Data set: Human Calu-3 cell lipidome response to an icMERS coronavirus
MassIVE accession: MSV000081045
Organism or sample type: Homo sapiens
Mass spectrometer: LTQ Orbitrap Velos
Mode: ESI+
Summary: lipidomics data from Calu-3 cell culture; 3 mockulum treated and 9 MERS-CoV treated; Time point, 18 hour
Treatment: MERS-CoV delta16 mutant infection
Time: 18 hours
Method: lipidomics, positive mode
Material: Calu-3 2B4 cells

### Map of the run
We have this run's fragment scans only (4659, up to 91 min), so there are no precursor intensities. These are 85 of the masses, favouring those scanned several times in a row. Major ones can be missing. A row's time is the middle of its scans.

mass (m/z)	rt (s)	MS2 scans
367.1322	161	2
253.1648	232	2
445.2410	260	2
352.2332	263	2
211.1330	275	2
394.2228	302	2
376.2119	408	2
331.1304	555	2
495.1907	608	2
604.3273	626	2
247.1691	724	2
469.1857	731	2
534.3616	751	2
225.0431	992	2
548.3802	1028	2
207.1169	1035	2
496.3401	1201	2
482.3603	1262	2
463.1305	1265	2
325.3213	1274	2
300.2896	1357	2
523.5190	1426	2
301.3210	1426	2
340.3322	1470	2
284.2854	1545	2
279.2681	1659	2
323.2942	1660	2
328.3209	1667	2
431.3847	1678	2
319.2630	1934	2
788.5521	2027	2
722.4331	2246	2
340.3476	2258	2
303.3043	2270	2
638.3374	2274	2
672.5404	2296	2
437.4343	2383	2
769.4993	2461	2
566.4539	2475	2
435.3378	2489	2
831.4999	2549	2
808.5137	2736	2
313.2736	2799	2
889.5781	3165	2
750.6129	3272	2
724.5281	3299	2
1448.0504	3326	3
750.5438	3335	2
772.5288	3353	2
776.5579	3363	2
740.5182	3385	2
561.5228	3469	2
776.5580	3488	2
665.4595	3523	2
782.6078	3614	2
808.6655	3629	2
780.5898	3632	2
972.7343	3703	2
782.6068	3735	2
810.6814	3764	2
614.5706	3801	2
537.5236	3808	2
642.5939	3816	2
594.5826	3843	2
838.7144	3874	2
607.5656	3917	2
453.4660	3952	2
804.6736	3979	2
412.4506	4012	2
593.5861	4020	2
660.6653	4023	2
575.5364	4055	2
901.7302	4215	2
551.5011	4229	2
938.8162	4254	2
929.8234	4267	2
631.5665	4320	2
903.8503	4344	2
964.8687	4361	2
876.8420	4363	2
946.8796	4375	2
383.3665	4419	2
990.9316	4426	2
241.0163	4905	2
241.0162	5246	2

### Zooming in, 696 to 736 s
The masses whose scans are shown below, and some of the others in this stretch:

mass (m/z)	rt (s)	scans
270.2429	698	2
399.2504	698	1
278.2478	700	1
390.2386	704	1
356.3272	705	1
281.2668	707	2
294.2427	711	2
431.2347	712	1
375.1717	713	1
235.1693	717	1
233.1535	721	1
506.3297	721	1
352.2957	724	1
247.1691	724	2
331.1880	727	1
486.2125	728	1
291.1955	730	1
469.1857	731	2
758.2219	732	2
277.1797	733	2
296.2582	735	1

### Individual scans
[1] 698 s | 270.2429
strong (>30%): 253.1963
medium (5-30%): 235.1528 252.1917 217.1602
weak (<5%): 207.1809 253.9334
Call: Ion formula C16H32NO2+; adduct and structure open. A better scan would help confirm this. Much of the strong signal is not assigned to this ion.

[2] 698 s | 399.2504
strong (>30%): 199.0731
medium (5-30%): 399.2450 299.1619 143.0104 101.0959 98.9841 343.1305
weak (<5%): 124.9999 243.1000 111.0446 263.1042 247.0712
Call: [M+H]+ of C18H39O7P. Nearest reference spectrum Tri(butoxyethyl)phosphate, CCCCOCCOP(=O)(OCCOCCCC)OCCOCCCC; the fit is partial, so an isomer is as likely. Belongs to Organic acids and derivatives > Organic phosphoric acids and derivatives.
Peak assignments:
- 299.1619: C12H28O6P+
- 243.1000: C8H20O6P+
- 199.0731: C6H16O5P+
- 143.0104: C2H8O5P+
- 124.9999: C2H6O4P+
- 101.0959: C6H13O+
- 98.9841: H4O4P+

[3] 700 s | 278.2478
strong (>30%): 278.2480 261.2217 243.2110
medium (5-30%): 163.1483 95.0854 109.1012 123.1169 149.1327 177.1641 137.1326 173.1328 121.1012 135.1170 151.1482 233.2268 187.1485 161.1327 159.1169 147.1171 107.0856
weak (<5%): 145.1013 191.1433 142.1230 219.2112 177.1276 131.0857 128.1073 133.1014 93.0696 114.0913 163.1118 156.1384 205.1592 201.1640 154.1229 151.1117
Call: Ion formula C18H32NO+; adduct and structure open.
Peak assignments:
- 278.2480: C18H32NO+ (precursor)
- 261.2217: C18H29O+
- 243.2110: C18H27+
- 233.2268: C17H29+
- 219.2112: C16H27+
- 191.1433: C13H19O+
- 177.1641: C13H21+
- 177.1276: C12H17O+
- 163.1483: C12H19+
- 161.1327: C12H17+
- 151.1482: C11H19+
- 149.1327: C11H17+
- 147.1171: C11H15+
- 145.1013: C11H13+
- 142.1230: C8H16NO+
- 137.1326: C10H17+
- 135.1170: C10H15+
- 133.1014: C10H13+
- 131.0857: C10H11+
- 128.1073: C7H14NO+
- 123.1169: C9H15+
- 121.1012: C9H13+
- 109.1012: C8H13+
- 107.0856: C8H11+
- 95.0854: C7H11+

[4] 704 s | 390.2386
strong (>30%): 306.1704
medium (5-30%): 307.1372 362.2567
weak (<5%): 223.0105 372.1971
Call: Ranked ion formulas (unconfirmed): C21H32N3O4+ 0.12. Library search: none.

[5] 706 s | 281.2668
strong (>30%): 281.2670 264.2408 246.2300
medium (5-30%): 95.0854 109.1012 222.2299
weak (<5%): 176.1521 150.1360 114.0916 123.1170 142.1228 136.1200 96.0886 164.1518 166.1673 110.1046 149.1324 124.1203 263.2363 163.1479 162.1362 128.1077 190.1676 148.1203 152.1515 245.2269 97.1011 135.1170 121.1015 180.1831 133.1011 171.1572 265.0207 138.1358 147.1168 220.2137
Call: Ion formula C18H34NO+; adduct and structure open. The selected precursor is its M+1 isotope peak.

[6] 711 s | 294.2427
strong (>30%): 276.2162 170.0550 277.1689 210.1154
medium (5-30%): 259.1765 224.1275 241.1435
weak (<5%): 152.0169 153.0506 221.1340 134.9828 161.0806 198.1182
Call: Ion formula C18H32NO2+; adduct and structure open. A better scan would help confirm this. Much of the strong signal is not assigned to this ion.

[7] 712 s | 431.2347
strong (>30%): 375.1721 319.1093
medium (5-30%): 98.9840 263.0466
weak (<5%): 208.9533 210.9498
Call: Mass differences fit C4H8 to 375.1721. Ranked ion formulas (unconfirmed): C25H36O4P+ 0.43. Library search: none.

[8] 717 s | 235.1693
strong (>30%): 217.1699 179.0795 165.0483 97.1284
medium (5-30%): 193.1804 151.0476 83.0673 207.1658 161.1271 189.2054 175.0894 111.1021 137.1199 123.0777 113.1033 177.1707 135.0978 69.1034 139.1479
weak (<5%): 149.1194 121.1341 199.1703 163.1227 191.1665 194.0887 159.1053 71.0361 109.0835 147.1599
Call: Ion formula C15H23O2+; adduct and structure open. A better scan would help confirm this. Much of the strong signal is not assigned to this ion.

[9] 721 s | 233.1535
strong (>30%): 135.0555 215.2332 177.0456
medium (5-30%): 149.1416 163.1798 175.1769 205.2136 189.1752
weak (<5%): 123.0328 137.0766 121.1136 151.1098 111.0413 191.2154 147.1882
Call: Ion formula probably C15H21O2+. A better scan would help confirm this. Much of the strong signal is not assigned to this ion.

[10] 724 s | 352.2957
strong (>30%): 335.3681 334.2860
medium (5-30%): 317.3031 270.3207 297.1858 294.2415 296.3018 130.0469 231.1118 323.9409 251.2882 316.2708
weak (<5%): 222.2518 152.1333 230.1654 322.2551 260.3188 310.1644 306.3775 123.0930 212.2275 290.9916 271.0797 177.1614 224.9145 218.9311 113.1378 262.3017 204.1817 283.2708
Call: Ion formula probably C20H38N3O2+. A better scan would help confirm this. Much of the strong signal is not assigned to this ion.

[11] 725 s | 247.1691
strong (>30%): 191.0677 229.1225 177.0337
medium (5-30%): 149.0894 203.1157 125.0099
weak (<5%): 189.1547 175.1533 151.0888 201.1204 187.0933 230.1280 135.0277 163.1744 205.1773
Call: Ion formula C16H23O2+; adduct and structure open. A better scan would help confirm this. Much of the strong signal is not assigned to this ion.

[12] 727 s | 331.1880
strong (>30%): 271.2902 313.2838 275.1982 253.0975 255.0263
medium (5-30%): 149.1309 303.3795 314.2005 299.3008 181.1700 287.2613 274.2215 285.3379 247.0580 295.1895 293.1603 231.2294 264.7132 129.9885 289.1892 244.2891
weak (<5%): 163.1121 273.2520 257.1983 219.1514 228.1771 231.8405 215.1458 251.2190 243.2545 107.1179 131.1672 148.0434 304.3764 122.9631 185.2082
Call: Ion formula probably C18H28NaO4+.

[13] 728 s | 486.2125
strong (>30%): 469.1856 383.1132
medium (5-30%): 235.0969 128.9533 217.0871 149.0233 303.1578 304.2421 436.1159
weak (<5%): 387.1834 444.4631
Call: Ion C26H32NO8+, likely [M+NH4]+ of C26H28O8; structure open.
Peak assignments:
- 469.1856: C26H29O8+
- 383.1132: C21H19O7+
- 235.0969: C13H15O4+
- 149.0233: C8H5O3+
Possible structures for C26H28O8 [M+NH4]+ (probability):
- 0.23 CC1(C)COC(=O)c2ccc(cc2)C(=O)OCC(C)(C)COC(=O)c2ccc(cc2)C(=O)OC1
- 0.20 CC1(C)COC(=O)c2cccc(c2)C(=O)OCC(C)(C)COC(=O)c2cccc(c2)C(=O)OC1
- 0.17 CC1(C)COC(=O)c2ccccc2C(=O)OCC(C)(C)COC(=O)c2ccccc2C(=O)OC1
- 0.04 O=C1OCCCCCOC(=O)c2ccc(cc2)C(=O)OCCCCCOC(=O)c2ccc1cc2
- 0.36 other

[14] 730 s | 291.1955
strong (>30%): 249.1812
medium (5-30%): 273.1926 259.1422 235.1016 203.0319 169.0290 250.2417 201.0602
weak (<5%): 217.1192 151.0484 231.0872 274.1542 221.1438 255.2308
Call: Ion formula C18H27O3+; adduct and structure open. A better scan would help confirm this. Much of the strong signal is not assigned to this ion.

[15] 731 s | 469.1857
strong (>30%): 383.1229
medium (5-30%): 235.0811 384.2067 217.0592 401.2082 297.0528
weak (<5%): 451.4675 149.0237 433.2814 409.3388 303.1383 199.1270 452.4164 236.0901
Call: Elutes with scan 13, and the two masses fit one molecule, C26H28O8, as [M+NH4]+ there and [M+H]+ here. The ion is then C26H29O8+.

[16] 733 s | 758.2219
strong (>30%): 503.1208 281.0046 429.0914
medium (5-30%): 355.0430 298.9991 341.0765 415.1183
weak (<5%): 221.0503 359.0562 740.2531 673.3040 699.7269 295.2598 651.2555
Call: Likely siloxane background ion. A better scan would help confirm this.

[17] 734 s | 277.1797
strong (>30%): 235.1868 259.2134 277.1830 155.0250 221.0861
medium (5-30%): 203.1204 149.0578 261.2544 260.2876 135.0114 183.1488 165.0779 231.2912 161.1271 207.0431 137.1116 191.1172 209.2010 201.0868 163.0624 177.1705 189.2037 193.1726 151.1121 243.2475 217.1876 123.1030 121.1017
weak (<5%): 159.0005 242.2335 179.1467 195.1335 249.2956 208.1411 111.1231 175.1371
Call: Small ions: 151.1121 C10H15O+, 121.1017 C9H13+. Formula: undetermined. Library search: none.

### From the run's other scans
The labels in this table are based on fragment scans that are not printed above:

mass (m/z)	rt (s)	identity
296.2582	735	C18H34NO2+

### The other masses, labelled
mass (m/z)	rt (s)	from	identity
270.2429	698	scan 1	probably C16H32NO2+ (the spectrum may be mixed)
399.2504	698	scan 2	tentatively Tri(butoxyethyl)phosphate or an isomer, C18H39O7P [M+H]+, usually a lab contaminant
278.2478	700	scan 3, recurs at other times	C18H32NO+ (perhaps background, or a peak's tail)
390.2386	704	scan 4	no label
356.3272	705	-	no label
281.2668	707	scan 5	perhaps an isotope peak of C18H34NO+
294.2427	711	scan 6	probably C18H32NO2+ (the spectrum may be mixed)
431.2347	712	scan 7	no label
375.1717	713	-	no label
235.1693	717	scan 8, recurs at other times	probably C15H23O2+ (the spectrum may be mixed) (perhaps background, or a peak's tail)
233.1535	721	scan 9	tentatively C15H21O2+ (the spectrum may be mixed)
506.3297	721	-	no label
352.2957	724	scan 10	tentatively C20H38N3O2+ (the spectrum may be mixed)
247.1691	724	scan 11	probably C16H23O2+ (the spectrum may be mixed)
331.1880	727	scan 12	tentatively C18H28NaO4+
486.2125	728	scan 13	probably C26H28O8 [M+NH4]+
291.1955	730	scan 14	probably C18H27O3+ (the spectrum may be mixed)
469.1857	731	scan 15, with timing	probably [M+H]+ of the molecule that gives 486.2125 (C26H28O8)
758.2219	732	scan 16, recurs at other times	probably a siloxane background ion (perhaps background, or a peak's tail)
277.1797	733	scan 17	no label

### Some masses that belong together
- At 728 s, 2 masses probably come from one molecule, C26H28O8: 486.2125 [M+NH4]+ and 469.1857 [M+H]+.